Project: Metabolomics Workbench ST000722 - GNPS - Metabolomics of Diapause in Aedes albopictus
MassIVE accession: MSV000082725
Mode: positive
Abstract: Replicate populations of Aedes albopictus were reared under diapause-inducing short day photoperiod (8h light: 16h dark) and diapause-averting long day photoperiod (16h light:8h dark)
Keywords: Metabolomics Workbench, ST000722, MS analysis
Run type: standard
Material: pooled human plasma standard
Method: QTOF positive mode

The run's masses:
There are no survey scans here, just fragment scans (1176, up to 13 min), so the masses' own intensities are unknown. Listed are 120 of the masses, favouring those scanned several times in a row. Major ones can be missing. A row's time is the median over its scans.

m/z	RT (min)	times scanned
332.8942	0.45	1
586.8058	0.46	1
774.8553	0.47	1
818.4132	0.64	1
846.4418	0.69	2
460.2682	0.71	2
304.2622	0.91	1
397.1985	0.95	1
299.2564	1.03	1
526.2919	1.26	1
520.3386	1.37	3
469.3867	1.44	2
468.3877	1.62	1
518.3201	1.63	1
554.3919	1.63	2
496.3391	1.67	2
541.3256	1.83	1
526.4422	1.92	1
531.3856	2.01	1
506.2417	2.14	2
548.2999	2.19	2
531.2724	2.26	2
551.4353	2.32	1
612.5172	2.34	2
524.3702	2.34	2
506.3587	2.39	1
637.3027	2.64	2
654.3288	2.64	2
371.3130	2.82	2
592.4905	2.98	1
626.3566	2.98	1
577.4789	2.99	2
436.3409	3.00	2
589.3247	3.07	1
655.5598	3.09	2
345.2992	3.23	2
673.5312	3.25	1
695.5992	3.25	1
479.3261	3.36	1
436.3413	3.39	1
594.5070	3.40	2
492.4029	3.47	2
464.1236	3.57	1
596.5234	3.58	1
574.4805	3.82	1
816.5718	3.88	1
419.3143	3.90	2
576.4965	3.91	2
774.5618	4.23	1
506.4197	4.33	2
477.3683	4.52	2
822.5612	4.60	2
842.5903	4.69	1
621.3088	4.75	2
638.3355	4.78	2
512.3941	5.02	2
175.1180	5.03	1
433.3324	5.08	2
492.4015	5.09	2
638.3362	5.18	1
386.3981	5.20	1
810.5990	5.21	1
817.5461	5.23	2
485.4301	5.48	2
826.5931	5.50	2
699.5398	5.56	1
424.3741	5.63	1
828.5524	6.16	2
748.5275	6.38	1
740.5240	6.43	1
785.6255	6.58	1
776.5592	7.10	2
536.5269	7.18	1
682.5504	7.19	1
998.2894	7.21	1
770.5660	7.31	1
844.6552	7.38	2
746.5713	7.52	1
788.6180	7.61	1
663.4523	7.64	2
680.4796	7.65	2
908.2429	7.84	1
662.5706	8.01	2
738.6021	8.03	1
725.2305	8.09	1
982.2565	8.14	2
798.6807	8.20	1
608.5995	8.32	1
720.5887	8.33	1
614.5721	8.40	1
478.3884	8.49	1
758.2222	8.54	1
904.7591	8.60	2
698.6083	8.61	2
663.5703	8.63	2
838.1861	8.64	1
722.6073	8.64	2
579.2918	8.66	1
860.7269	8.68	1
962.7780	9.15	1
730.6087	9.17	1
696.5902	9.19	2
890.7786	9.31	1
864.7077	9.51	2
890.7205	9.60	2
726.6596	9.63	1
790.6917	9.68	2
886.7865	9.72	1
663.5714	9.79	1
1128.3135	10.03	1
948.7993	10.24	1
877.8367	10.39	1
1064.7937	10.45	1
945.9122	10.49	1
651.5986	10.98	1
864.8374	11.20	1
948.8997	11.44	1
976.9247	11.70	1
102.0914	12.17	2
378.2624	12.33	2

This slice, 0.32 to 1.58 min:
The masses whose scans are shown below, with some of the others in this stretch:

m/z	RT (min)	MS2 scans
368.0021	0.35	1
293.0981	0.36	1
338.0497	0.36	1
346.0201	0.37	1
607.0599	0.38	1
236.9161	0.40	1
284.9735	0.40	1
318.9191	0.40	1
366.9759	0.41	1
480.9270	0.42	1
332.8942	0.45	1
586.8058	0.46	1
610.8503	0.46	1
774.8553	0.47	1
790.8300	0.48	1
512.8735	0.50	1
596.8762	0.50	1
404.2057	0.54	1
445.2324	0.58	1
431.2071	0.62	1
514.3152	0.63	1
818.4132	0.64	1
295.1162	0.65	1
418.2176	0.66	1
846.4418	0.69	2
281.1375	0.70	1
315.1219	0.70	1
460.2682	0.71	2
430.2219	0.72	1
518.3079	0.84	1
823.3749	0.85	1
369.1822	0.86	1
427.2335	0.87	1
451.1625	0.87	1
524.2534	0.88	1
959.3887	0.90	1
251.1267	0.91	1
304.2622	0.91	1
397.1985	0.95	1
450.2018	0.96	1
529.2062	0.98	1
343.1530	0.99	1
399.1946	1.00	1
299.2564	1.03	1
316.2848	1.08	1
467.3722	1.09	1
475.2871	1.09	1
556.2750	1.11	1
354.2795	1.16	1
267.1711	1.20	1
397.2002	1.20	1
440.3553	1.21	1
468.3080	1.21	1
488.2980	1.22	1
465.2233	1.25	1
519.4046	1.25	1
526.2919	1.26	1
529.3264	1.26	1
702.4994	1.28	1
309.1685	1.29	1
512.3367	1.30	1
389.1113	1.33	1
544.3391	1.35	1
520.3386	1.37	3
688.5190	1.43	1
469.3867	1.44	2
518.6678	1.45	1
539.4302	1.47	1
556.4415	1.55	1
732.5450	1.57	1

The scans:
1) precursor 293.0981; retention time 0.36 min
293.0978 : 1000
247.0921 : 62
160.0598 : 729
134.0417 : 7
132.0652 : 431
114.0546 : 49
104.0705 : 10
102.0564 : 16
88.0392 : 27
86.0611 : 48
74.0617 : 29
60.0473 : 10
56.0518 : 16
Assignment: Putatively EDTA (C10H16N2O8, [M+H]+): C(C(=O)O)N(CCN(CC(=O)O)CC(=O)O)CC(=O)O Stereochemistry is not determined.
Peaks: m/z 293.0978 C10H17N2O8+ (precursor) | m/z 247.0921 C9H15N2O6+ loss of CH2O2 | m/z 160.0598 C6H10NO4+ (piece *CCN(CC(=O)O)CC(=O)O) | m/z 132.0652 C5H10NO3+ | m/z 114.0546 C5H8NO2+ | m/z 104.0705 C4H10NO2+ | m/z 88.0392 C3H6NO2+

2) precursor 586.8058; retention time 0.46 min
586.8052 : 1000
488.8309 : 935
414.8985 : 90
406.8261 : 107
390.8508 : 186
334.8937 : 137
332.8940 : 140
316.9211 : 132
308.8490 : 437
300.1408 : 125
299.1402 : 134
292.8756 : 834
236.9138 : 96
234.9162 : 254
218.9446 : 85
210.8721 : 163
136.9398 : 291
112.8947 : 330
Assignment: Likely inorganic or metal-containing ion. Confidence 0.80.

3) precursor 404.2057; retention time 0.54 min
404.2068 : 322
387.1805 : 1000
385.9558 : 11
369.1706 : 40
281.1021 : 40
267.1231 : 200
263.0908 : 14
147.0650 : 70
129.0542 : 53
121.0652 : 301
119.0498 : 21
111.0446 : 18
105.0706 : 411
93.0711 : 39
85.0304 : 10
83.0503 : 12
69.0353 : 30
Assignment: Ion C22H30NO6+, likely [M+NH4]+ of C22H26O6; structure open. Confidence 0.99.
Peaks: m/z 404.2068 C22H30NO6+ (precursor) | m/z 387.1805 C22H27O6+ loss of NH3 | m/z 369.1706 C22H25O5+ loss of H2O + NH3 | m/z 267.1231 C14H19O5+ | m/z 147.0650 C6H11O4+ | m/z 129.0542 C6H9O3+ | m/z 121.0652 C8H9O+ | m/z 105.0706 C8H9+
Candidates for C22H26O6 [M+NH4]+, with the chance of each: Cc1ccc(C2OC3COC(c4ccc(C)cc4)OC3C(C(O)CO)O2)cc1 47% | Cc1cccc(C2OC3COC(c4cccc(C)c4)OC3C(C(O)CO)O2)c1 6% | Cc1ccccc1C1OC2COC(c3ccccc3C)OC2C(C(O)CO)O1 5% | Cc1ccc(C2OCC(C3OC(c4ccc(C)cc4)OC3C(O)CO)O2)cc1 4% | none of these 38%

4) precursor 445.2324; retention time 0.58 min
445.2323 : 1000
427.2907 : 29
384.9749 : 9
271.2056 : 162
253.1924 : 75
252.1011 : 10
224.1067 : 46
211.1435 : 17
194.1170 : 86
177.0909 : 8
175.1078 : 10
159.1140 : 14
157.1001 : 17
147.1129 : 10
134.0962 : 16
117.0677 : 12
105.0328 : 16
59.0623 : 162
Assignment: Ion formula C24H33N2O6+; adduct and structure open. This ion alone may not settle the call. Confidence 0.94.
Peaks: m/z 445.2323 C24H33N2O6+ (precursor) | m/z 271.2056 C19H27O+ | m/z 252.1011 C16H14NO2+ | m/z 224.1067 C15H14NO+ | m/z 211.1435 C11H19N2O2+ | m/z 194.1170 C11H16NO2+ | m/z 177.0909 C11H13O2+ | m/z 175.1078 C7H15N2O3+ | m/z 157.1001 C12H13+ | m/z 147.1129 C6H15N2O2+ | m/z 134.0962 C9H12N+ | m/z 105.0328 C7H5O+

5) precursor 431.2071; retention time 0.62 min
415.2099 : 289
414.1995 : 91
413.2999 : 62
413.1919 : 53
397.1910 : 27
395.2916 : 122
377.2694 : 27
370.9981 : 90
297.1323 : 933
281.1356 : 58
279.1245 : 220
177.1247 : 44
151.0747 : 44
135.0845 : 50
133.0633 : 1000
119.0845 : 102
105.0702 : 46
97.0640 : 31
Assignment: Low-mass fragments fit 119.0845 C9H11+. Tentative formulas, best first: C25H27N4O3+, score 0.27.

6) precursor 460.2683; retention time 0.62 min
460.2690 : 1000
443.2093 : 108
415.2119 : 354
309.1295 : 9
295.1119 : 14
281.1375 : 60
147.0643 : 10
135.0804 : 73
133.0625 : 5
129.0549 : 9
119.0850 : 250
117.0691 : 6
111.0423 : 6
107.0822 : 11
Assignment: Ion formula probably C26H38NO6+. Confidence 0.59.
Peaks: m/z 460.2690 C26H38NO6+ (precursor) | m/z 415.2119 C24H31O6+ loss of C2H7N | m/z 281.1375 C15H21O5+ | m/z 135.0804 C9H11O+ | m/z 119.0850 C9H11+

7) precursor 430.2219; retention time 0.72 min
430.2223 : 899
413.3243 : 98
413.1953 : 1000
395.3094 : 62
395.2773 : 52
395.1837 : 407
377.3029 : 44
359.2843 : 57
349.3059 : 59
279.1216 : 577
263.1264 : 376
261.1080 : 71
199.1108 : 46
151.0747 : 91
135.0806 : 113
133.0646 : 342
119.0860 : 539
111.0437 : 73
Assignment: Ion C24H32NO6+, likely [M+NH4]+ of C24H28O6; structure open. Confidence 0.97.
Peaks: m/z 430.2223 C24H32NO6+ (precursor) | m/z 413.1953 C24H29O6+ loss of NH3 | m/z 395.1837 C24H27O5+ loss of H2O + NH3 | m/z 279.1216 C15H19O5+ | m/z 263.1264 C15H19O4+ | m/z 199.1108 C14H15O+ | m/z 151.0747 C9H11O2+ | m/z 135.0806 C9H11O+ | m/z 133.0646 C9H9O+ | m/z 119.0860 C9H11+ | m/z 111.0437 C6H7O2+

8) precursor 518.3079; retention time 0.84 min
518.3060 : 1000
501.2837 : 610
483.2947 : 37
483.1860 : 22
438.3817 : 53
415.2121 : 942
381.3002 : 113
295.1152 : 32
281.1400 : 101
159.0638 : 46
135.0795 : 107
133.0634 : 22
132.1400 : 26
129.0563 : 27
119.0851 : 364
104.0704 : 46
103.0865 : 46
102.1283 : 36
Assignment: Low-mass fragments fit 119.0851 C9H11+.

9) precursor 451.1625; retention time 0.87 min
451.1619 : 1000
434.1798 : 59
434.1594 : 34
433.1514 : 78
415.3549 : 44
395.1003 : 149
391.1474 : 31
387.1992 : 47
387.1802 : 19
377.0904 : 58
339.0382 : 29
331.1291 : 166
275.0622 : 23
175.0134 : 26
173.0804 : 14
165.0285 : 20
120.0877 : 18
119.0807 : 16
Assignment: Precursor loses H2O to 433.1514, C4H8 to 395.1003. Low-mass fragments fit 119.0807 C4H11N2O2+. Tentative formulas, best first: C21H28N2O7P+, score 0.46.

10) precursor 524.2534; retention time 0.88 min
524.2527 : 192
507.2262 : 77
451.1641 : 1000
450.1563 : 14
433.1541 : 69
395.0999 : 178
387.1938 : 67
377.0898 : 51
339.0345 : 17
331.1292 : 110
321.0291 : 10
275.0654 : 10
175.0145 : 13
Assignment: No annotation.

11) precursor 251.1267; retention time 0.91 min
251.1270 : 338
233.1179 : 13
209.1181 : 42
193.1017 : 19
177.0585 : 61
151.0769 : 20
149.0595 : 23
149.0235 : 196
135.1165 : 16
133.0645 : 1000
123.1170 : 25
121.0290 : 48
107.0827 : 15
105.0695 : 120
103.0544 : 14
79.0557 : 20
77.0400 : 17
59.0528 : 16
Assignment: Ion formula probably C14H19O4+. Confidence 0.81. Likely class: Benzene and substituted derivatives.
Peaks: m/z 251.1270 C14H19O4+ (precursor) | m/z 209.1181 C12H17O3+ loss of C2H2O | m/z 149.0235 C8H5O3+ | m/z 133.0645 C9H9O+ | m/z 121.0290 C7H5O2+ | m/z 105.0695 C8H9+

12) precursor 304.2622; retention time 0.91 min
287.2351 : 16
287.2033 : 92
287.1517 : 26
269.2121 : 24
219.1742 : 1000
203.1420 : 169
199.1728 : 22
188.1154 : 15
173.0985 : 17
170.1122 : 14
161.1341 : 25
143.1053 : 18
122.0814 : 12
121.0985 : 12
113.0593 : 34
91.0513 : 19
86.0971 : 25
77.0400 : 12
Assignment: Tentative formulas, best first: C20H34NO+, score 0.76. Top candidate: [M+H]+ of C20H33NO. Under C20H34NO+: peaks explained: 219.1742 C15H23O+, 203.1420 C14H19O+.

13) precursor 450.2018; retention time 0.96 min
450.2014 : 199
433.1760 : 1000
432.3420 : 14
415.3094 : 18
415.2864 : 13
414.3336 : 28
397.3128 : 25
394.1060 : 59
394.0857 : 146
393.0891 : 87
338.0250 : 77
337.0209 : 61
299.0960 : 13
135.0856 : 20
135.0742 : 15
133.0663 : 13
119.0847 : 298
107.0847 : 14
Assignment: Precursor loses NH3 to 433.1760. Low-mass fragments fit 119.0847 C9H11+.

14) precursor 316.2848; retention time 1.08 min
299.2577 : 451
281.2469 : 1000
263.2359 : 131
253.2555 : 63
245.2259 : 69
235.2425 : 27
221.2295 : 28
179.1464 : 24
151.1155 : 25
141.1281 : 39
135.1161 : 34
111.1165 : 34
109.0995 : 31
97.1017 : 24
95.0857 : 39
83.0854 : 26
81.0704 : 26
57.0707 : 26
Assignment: Ion formula C18H38NO3+; adduct and structure open. Confidence 1.00.
Peaks: m/z 299.2577 C18H35O3+ loss of NH3 | m/z 281.2469 C18H33O2+ loss of H2O + NH3 | m/z 263.2359 C18H31O+ loss of 2 H2O + NH3 | m/z 245.2259 C18H29+

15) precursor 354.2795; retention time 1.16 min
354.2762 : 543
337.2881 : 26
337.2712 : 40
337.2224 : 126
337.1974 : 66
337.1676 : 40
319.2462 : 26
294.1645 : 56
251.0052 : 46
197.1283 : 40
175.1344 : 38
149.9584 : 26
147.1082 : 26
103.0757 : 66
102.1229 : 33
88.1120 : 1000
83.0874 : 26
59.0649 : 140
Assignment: Low-mass fragments fit 103.0757 C5H11O2+, 88.1120 C5H14N+.

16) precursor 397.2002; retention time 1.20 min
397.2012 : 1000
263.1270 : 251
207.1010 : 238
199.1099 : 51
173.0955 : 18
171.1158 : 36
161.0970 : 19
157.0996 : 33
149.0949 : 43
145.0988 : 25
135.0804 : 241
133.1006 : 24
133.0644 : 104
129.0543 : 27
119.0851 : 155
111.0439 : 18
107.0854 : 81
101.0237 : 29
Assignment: Ion formula probably C24H29O5+. Confidence 0.58.
Peaks: m/z 397.2012 C24H29O5+ (precursor) | m/z 263.1270 C15H19O4+ | m/z 207.1010 C12H15O3+ | m/z 173.0955 C12H13O+ | m/z 171.1158 C13H15+ | m/z 149.0949 C10H13O+ | m/z 135.0804 C9H11O+ | m/z 133.1006 C10H13+ | m/z 133.0644 C9H9O+ | m/z 129.0543 C6H9O3+ | m/z 119.0851 C9H11+ | m/z 111.0439 C6H7O2+ | m/z 107.0854 C8H11+ | m/z 101.0237 C4H5O3+
Candidates for C24H30O6 [M+H-H2O]+, with the chance of each: Dimethyldibenzylidene sorbitol, Cc1ccc(C2OC3COC(c4ccc(C)c(C)c4)OC3C(C(O)CO)O2)cc1C 10% | Cc1cc(C)cc(C2OC3COC(c4cc(C)cc(C)c4)OC3C(C(O)CO)O2)c1 3% | none of these 87%

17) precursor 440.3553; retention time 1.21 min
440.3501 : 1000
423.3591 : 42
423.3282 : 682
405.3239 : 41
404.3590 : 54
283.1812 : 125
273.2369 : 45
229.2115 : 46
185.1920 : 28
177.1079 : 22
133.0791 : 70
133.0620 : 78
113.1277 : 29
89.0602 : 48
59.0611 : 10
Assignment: Precursor loses NH3 to 423.3282. Low-mass fragments fit 89.0602 C4H9O2+.

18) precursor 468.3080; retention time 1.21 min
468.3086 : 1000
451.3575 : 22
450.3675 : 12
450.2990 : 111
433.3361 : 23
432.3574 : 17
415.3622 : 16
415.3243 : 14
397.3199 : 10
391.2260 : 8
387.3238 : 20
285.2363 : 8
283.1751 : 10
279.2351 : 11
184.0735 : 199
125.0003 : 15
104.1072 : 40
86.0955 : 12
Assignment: Lipid: LPC 14:0 (C22H46NO7P, [M+H]+). Branching and the place of the chain on the backbone are not determined.
Peaks: m/z 468.3086 C22H47NO7P+ (precursor) | m/z 450.2990 C22H45NO6P+ loss of H2O | m/z 184.0735 C5H15NO4P+ | m/z 125.0003 C2H6O4P+ | m/z 104.1072 C5H14NO+ | m/z 86.0955 C5H12N+

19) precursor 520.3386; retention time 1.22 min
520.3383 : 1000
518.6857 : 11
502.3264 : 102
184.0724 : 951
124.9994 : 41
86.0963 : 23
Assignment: Ion C26H51NO7P+, likely [M+H]+ of C26H50NO7P; structure open. Confidence 0.83. Likely class: Glycerophospholipids.
Peaks: m/z 520.3383 C26H51NO7P+ (precursor) | m/z 502.3264 C26H49NO6P+ loss of H2O | m/z 184.0724 C5H15NO4P+ | m/z 124.9994 C2H6O4P+

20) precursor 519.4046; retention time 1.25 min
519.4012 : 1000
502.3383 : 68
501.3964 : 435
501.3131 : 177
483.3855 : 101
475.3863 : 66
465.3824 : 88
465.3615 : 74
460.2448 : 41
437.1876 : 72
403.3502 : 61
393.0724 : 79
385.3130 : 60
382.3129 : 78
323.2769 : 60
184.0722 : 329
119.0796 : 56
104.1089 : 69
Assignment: Precursor loses 2 H2O to 483.3855.

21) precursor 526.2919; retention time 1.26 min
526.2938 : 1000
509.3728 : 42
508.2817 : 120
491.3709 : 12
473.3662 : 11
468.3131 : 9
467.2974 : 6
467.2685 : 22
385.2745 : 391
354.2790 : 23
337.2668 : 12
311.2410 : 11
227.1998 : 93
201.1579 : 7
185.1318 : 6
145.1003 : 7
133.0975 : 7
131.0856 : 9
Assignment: Lipid: LPE 22:6 (C27H44NO7P, [M+H]+). The chain is known only by its carbons and double bonds.
Peaks: m/z 526.2938 C27H45NO7P+ (precursor) | m/z 508.2817 C27H43NO6P+ loss of H2O | m/z 385.2745 C25H37O3+ | m/z 354.2790 C24H36NO+ | m/z 227.1998 C14H27O2+

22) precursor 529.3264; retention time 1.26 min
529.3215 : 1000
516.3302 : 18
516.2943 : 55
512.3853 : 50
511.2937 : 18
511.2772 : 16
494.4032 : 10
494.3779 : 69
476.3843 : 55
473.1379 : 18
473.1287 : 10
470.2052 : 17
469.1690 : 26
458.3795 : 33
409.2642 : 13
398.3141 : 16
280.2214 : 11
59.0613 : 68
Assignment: Not annotated.

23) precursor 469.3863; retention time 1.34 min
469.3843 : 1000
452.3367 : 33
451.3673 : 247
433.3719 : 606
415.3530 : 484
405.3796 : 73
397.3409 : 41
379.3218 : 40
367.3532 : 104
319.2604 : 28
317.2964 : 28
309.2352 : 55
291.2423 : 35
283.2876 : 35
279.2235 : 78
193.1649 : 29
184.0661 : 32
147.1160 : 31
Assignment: Precursor loses 3 H2O to 415.3530. Low-mass fragments fit 147.1160 C11H15+.

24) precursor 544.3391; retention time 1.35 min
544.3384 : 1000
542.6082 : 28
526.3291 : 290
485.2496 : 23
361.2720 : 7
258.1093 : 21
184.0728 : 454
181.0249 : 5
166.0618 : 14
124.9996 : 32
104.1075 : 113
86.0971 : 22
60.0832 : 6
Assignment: LPC 20:4, C28H50NO7P, [M+H]+; lysophosphatidylcholine by its class-specific fragments. Double-bond position and branching are not determined.
Peaks: m/z 544.3384 C28H51NO7P+ (precursor) | m/z 526.3291 C28H49NO6P+ loss of H2O | m/z 258.1093 C8H21NO6P+ | m/z 184.0728 C5H15NO4P+ | m/z 124.9996 C2H6O4P+ | m/z 104.1075 C5H14NO+ | m/z 86.0971 C5H12N+

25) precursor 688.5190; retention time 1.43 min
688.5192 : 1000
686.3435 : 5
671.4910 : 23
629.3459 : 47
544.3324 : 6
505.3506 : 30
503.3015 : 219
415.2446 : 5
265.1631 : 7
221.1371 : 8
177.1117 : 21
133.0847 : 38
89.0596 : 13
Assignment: Precursor loses NH3 to 671.4910. Low-mass fragments fit 89.0596 C4H9O2+.

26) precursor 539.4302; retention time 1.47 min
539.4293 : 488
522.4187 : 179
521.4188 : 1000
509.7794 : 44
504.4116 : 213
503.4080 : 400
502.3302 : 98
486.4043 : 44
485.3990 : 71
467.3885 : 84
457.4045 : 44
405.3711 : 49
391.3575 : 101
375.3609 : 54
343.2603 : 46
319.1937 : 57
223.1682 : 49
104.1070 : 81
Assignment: Ion C32H59O6+, likely [M+H]+ of C32H58O6; structure open. Confidence 0.71.
Peaks: m/z 539.4293 C32H59O6+ (precursor) | m/z 521.4188 C32H57O5+ loss of H2O | m/z 503.4080 C32H55O4+ loss of 2 H2O | m/z 485.3990 C32H53O3+ loss of 3 H2O | m/z 467.3885 C32H51O2+ | m/z 457.4045 C31H53O2+ | m/z 405.3711 C27H49O2+ | m/z 391.3575 C26H47O2+ | m/z 375.3609 C26H47O+ | m/z 223.1682 C14H23O2+
Candidates for C32H58O6 [M+H]+, with the chance of each: 13,20-dioxodotriacontanedioic acid, O=C(O)CCCCCCCCCCCC(=O)CCCCCCC(=O)CCCCCCCCCCCC(=O)O 11% | none of these 89%

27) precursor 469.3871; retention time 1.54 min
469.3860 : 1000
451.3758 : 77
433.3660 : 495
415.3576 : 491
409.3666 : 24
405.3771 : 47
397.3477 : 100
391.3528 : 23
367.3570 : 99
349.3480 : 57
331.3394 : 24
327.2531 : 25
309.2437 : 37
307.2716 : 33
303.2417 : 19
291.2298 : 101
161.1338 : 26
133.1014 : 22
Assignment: Ion C28H53O5+, likely [M+H]+ of C28H52O5; structure open. Confidence 0.86.
Peaks: m/z 469.3860 C28H53O5+ (precursor) | m/z 451.3758 C28H51O4+ loss of H2O | m/z 433.3660 C28H49O3+ loss of 2 H2O | m/z 415.3576 C28H47O2+ loss of 3 H2O | m/z 409.3666 C26H49O3+ loss of C2H4O2 | m/z 397.3477 C28H45O+ | m/z 367.3570 C24H47O2+ | m/z 327.2531 C19H35O4+ | m/z 133.1014 C10H13+

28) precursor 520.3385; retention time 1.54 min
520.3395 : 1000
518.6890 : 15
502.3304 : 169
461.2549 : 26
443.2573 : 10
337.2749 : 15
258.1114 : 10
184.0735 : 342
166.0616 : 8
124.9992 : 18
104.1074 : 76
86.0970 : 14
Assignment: LPC 18:2, C26H50NO7P, [M+H]+; lysophosphatidylcholine by its class-specific fragments.
Peaks: m/z 520.3395 C26H51NO7P+ (precursor) | m/z 502.3304 C26H49NO6P+ loss of H2O | m/z 337.2749 C21H37O3+ | m/z 184.0735 C5H15NO4P+ | m/z 124.9992 C2H6O4P+ | m/z 104.1074 C5H14NO+ | m/z 86.0970 C5H12N+

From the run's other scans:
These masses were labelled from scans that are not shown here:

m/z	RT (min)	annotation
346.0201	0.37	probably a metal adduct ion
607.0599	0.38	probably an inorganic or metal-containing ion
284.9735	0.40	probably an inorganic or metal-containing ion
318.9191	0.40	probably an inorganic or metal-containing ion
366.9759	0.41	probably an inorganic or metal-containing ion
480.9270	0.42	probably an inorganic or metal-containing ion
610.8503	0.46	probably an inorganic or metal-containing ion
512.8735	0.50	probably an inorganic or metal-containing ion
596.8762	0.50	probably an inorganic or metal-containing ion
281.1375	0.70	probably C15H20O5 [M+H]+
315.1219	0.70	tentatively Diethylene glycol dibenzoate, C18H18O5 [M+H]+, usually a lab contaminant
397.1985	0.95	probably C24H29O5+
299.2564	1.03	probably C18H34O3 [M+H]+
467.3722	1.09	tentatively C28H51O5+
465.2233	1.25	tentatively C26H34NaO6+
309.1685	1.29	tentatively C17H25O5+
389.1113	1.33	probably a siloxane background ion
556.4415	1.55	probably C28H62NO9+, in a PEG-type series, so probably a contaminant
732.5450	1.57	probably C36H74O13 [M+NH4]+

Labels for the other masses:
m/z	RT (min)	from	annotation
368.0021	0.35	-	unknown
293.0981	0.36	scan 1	putatively EDTA, C10H16N2O8 [M+H]+, usually a lab contaminant
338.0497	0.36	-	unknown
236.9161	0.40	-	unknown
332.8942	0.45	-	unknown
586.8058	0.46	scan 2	probably an inorganic or metal-containing ion
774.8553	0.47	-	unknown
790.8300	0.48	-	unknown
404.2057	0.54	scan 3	probably C22H26O6 [M+NH4]+
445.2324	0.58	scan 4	probably C24H33N2O6+
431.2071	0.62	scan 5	unknown
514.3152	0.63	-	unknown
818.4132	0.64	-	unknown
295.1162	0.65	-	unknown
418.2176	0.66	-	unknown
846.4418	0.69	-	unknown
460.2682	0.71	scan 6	tentatively C26H38NO6+
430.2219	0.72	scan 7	probably C24H28O6 [M+NH4]+
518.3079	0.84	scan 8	unknown
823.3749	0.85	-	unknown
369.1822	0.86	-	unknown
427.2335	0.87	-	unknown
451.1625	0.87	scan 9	unknown
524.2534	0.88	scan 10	unknown
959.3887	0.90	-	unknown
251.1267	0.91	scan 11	tentatively C14H19O4+
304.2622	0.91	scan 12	unknown
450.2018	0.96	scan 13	unknown
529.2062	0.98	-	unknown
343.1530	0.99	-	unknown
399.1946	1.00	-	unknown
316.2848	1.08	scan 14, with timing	probably [M+NH4]+ of the molecule that gives 299.2564 (C18H34O3)
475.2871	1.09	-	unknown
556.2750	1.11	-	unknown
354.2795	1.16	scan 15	unknown
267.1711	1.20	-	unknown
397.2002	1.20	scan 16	tentatively C24H29O5+
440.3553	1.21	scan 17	unknown
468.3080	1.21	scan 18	LPC 14:0, C22H46NO7P [M+H]+
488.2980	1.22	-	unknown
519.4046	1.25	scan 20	unknown
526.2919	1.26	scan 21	LPE 22:6, C27H44NO7P [M+H]+
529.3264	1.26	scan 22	unknown
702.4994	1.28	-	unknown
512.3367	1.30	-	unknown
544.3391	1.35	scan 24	LPC 20:4, C28H50NO7P [M+H]+
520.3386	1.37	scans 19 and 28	LPC 18:2, C26H50NO7P [M+H]+
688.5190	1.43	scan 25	unknown
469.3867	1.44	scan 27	probably C28H52O5 [M+H]+
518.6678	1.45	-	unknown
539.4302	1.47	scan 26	probably C32H58O6 [M+H]+

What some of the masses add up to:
- At 1.03 min, 2 masses probably come from one molecule, C18H34O3: 299.2564 [M+H]+ and 316.2848 [M+NH4]+.